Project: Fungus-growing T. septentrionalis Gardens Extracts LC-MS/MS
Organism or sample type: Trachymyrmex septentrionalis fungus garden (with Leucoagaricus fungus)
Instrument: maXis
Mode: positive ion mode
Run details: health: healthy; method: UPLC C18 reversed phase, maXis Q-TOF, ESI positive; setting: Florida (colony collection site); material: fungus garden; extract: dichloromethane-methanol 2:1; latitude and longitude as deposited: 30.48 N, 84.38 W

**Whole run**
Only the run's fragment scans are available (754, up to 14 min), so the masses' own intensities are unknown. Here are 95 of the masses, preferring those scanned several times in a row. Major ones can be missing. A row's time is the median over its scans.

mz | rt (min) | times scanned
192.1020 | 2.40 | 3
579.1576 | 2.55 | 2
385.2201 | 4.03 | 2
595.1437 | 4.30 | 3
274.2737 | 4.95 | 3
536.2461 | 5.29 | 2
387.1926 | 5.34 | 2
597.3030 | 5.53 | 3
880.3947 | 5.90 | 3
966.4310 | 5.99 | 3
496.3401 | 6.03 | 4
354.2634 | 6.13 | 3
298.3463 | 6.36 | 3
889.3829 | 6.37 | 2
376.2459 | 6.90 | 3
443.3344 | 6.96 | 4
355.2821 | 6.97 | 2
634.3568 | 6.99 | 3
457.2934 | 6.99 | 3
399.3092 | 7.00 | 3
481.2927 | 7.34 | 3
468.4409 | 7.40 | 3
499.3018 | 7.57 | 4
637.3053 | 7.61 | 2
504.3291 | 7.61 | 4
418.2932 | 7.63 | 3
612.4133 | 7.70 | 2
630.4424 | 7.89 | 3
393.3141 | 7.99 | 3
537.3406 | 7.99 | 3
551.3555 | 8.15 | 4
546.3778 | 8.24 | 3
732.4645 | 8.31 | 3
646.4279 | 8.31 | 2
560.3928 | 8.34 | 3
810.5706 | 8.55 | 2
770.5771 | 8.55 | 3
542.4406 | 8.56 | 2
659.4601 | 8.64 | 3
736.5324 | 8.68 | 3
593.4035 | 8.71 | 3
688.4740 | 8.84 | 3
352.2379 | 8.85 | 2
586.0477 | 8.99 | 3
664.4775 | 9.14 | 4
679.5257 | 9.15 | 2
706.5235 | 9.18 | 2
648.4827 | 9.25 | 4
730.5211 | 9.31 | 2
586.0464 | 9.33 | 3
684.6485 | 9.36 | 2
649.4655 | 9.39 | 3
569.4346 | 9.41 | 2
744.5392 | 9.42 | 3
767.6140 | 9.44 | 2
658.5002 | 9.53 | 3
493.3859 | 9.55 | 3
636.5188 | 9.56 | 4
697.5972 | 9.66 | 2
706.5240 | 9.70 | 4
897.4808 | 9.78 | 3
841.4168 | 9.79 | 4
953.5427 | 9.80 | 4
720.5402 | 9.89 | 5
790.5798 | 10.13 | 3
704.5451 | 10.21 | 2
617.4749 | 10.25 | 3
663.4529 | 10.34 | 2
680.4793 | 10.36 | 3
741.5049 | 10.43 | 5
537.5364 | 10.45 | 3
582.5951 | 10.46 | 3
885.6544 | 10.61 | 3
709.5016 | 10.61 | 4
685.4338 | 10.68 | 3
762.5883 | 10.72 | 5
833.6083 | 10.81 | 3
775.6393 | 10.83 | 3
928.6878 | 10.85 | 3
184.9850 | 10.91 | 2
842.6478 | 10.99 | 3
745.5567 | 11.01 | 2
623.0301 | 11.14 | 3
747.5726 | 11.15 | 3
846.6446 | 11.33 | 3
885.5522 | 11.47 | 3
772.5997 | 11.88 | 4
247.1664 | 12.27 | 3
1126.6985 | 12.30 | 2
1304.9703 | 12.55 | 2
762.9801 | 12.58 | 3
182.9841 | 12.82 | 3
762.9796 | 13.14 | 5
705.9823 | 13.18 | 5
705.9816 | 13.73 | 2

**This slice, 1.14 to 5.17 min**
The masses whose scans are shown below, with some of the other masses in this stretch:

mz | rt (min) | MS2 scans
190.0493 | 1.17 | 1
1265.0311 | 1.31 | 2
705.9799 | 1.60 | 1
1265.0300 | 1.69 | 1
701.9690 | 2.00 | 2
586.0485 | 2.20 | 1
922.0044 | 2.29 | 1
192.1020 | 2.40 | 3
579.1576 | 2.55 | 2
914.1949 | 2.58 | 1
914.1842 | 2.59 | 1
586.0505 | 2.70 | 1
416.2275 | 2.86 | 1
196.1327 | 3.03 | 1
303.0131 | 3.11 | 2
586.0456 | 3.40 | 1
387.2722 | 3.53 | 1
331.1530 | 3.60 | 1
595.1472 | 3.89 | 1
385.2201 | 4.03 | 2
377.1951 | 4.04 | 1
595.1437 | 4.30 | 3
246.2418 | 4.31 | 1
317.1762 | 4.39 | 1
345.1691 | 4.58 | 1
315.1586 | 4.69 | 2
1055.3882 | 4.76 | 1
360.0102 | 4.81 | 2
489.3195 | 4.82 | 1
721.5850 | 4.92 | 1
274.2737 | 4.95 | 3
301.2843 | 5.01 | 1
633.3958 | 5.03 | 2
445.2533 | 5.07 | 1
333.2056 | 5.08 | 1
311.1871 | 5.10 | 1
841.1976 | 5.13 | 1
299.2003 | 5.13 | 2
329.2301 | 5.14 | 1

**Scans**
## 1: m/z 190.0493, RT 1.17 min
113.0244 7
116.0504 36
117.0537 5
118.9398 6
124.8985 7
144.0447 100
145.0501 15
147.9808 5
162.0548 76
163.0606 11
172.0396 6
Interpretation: Tentative: Kynurenic acid (C10H7NO3, [M+H]+), O=C(O)c1cc(O)c2ccccc2n1, or a close isomer. (Quinolines and derivatives).
Assigned peaks: 116.0504: C8H6N+ | 144.0447: C9H6NO+ | 162.0548: C9H8NO2+ | 172.0396: C10H6NO2+

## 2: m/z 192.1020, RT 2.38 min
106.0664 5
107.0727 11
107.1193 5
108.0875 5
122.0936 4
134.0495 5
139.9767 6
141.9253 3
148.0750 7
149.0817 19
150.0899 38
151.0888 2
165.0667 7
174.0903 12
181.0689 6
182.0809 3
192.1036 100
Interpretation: Ion formula C11H14NO2+; adduct and structure open.

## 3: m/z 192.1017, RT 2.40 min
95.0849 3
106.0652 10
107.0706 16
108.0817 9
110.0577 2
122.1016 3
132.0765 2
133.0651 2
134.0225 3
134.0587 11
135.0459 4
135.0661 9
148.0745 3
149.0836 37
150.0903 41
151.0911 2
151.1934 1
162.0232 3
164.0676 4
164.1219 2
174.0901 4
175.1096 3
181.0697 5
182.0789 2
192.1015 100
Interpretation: Ion formula C11H14NO2+; adduct and structure open. A better scan would help confirm this. Confidence 0.98.
Assigned peaks: 95.0849: C7H11+ | 106.0652: C7H8N+ | 108.0817: C7H10N+ | 133.0651: C9H9O+ | 149.0836: C9H11NO+• | 150.0903: C9H12NO+ | 192.1015: precursor

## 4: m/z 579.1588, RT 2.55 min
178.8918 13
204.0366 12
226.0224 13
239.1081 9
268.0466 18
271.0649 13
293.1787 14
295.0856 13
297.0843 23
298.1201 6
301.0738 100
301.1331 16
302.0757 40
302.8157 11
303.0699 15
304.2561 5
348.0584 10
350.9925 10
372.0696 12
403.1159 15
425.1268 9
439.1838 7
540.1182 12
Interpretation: Tentative composition C36H30NaO2P2+. A better scan would help confirm this.

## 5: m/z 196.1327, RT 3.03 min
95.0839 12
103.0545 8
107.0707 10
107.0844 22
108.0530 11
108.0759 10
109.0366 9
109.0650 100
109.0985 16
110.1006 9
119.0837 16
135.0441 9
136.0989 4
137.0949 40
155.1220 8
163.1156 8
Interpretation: Ion formula C11H18NO2+; adduct and structure open. Confidence 0.97.
Assigned peaks: 103.0545: C8H7+ | 107.0844: C8H11+ | 109.0650: C7H9O+

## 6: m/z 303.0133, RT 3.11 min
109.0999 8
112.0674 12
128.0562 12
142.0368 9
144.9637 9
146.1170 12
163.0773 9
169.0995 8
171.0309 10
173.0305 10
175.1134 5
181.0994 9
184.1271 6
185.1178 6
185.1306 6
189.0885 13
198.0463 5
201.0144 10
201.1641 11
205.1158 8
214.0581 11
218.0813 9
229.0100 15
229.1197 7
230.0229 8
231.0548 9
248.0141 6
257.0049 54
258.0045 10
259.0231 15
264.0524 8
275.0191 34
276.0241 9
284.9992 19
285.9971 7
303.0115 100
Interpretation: Tentative composition C14H7O8+.

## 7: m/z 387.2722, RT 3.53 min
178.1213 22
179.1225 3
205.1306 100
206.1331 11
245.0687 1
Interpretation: Ion formula C20H36N4NaO2+; adduct and structure open. Confidence 0.98.
Assigned peaks: 178.1213: C9H17NNaO+ | 205.1306: C10H18N2NaO+

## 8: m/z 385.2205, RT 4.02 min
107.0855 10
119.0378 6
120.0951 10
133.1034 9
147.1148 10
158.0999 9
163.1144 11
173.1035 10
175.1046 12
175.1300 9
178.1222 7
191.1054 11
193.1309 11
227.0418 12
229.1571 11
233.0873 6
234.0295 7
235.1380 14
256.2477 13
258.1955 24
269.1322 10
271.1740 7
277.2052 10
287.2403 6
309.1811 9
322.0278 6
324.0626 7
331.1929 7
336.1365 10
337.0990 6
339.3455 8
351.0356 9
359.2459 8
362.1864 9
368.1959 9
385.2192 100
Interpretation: Precursor loses NH3 to 368.1959. Low-mass fragments fit 107.0855 C8H11+.

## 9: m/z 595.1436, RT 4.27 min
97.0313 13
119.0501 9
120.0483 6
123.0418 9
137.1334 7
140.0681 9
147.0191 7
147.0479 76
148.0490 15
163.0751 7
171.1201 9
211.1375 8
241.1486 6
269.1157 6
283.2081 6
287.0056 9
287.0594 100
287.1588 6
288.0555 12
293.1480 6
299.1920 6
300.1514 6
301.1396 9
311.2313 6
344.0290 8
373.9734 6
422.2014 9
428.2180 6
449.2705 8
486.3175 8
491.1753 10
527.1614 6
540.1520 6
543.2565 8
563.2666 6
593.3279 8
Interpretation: Ion formula C30H27O13+; adduct and structure open. Confidence 0.99. Class: Flavonoids.
Assigned peaks: 119.0501: C8H7O+ | 137.1334: C10H17+ | 163.0751: C10H11O2+ | 269.1157: C17H17O3+ | 287.0056: C10H7O10+ | 287.0594: C8H15O11+

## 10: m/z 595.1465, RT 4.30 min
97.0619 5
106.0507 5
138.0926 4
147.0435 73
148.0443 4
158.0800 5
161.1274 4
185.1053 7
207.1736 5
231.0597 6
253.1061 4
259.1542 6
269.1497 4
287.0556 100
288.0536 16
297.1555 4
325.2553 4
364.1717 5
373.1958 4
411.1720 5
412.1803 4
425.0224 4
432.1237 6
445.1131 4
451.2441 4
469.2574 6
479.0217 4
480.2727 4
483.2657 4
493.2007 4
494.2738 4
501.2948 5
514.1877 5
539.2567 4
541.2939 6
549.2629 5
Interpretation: Tentatively Tiliroside, O=C(C=Cc1ccc(O)cc1)OCC1OC(Oc2c(-c3ccc(O)cc3)oc3cc(O)cc(O)c3c2=O)C(O)C(O)C1O or a related isomer (C30H26O13, [M+H]+). Confidence 0.52. Class: Flavonoids.
Assigned peaks: 147.0435: C9H7O2+ | 287.0556: C15H11O6+ | 445.1131: C22H21O10+

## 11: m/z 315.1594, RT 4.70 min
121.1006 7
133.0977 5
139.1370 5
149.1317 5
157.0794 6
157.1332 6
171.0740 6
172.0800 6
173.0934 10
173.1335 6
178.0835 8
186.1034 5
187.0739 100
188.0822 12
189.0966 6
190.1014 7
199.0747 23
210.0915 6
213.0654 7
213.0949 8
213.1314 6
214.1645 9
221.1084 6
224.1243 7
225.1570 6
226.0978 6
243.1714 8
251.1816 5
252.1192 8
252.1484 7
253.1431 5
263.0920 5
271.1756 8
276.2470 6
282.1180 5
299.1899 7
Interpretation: Likely formula C19H22O4 ([M+H]+, ion C19H23O4+).

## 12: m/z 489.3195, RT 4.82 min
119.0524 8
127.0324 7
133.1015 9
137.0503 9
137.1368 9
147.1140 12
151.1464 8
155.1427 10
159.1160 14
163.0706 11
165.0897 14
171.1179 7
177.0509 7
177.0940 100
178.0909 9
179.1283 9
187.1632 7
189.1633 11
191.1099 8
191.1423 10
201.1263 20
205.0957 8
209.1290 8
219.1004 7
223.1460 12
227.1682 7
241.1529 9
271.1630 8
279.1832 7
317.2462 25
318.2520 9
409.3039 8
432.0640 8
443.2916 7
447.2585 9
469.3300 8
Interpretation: Low-mass fragments fit 171.1179 C13H15+, 133.1015 C10H13+.

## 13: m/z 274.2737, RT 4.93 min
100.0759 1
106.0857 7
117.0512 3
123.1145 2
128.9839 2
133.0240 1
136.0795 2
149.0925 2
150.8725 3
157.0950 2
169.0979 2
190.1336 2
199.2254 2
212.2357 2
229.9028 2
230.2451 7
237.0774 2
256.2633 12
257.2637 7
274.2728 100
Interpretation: Tentative composition C16H36NO2+.

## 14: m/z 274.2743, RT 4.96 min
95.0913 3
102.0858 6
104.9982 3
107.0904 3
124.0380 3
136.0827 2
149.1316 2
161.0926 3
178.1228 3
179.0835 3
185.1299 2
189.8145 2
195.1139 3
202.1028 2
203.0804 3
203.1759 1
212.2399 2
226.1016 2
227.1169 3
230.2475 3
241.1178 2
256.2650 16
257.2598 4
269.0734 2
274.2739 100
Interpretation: Tentative composition C16H36NO2+.

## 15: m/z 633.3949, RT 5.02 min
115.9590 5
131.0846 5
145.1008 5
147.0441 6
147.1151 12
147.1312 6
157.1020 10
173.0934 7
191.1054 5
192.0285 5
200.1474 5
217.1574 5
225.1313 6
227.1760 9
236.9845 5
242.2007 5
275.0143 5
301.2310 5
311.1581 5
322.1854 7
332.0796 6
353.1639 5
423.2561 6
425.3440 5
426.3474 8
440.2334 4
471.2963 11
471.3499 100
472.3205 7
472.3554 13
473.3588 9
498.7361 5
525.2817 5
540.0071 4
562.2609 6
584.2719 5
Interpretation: Low-mass fragments fit 157.1020 C12H13+, 145.1008 C11H13+.

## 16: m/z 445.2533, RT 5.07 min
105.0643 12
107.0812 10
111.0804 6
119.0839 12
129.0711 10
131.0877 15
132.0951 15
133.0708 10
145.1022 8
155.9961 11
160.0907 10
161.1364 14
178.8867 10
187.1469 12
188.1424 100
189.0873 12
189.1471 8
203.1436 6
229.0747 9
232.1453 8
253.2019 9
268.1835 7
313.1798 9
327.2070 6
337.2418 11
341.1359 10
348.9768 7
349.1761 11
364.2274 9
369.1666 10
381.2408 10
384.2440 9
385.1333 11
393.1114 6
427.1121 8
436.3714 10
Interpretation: Low-mass fragments fit 145.1022 C11H13+, 129.0711 C10H9+, 107.0812 C3H11N2O2+.

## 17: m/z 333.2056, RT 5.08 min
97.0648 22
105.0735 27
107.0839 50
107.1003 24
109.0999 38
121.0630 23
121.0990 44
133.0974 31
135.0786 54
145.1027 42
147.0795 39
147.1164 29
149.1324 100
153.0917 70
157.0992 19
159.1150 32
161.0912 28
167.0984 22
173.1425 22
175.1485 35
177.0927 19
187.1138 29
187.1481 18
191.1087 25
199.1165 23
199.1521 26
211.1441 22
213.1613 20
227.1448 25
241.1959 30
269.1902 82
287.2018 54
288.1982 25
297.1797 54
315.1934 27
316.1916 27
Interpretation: Likely formula C20H28O4 ([M+H]+, ion C20H29O4+). Some main peaks are unassigned, so the spectrum may be mixed.

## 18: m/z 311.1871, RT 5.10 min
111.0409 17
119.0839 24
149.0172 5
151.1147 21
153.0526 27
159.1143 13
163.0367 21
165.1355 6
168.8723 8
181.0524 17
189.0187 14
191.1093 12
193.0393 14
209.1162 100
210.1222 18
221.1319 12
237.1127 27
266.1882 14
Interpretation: Ion formula C17H27O5+; adduct and structure open. A better scan would help confirm this. Some main peaks are unassigned, so the spectrum may be mixed.

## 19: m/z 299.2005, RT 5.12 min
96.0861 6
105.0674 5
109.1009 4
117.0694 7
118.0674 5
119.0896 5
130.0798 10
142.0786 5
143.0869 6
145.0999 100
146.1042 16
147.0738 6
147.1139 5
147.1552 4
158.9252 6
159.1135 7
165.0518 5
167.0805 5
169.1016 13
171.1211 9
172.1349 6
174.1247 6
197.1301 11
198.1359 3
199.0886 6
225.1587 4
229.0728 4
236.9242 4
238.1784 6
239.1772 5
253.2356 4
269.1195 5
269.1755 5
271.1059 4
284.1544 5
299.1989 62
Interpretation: Tentative composition C20H27O2+. A better scan would help confirm this.

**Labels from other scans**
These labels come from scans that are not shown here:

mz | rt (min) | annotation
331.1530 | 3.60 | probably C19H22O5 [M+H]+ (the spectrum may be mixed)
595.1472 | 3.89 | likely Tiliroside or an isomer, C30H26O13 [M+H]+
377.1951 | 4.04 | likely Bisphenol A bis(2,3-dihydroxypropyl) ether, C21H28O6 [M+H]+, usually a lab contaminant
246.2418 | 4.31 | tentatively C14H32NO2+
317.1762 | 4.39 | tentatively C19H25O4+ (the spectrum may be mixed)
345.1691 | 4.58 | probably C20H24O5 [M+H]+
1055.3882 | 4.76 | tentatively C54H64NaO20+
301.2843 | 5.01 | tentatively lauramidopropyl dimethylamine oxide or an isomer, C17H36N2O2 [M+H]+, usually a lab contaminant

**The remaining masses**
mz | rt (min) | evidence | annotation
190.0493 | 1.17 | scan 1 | tentatively Kynurenic acid or an isomer, C10H7NO3 [M+H]+
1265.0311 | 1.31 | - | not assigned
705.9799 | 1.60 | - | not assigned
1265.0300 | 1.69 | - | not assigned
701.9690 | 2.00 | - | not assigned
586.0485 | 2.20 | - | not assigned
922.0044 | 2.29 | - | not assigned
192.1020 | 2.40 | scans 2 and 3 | probably C11H14NO2+
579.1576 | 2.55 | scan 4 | tentatively C36H30NaO2P2+
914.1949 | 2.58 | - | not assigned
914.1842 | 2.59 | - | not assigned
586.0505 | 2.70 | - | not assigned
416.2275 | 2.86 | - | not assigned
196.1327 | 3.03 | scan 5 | C11H18NO2+
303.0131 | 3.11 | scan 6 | tentatively C14H7O8+
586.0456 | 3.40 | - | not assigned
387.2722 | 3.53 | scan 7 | C20H36N4NaO2+
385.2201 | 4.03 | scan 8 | not assigned
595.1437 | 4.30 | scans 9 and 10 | tentatively Tiliroside or an isomer, C30H26O13 [M+H]+
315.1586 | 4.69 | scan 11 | probably C19H22O4 [M+H]+
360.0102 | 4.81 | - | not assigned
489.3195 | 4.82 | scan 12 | not assigned
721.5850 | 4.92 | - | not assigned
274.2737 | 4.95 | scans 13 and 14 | tentatively C16H36NO2+
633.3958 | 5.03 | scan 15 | not assigned
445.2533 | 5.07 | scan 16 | not assigned
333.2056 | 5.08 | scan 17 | probably C20H28O4 [M+H]+ (the spectrum may be mixed)
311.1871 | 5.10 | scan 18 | probably C17H27O5+ (the spectrum may be mixed)
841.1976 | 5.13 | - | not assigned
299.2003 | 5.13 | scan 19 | tentatively C20H27O2+
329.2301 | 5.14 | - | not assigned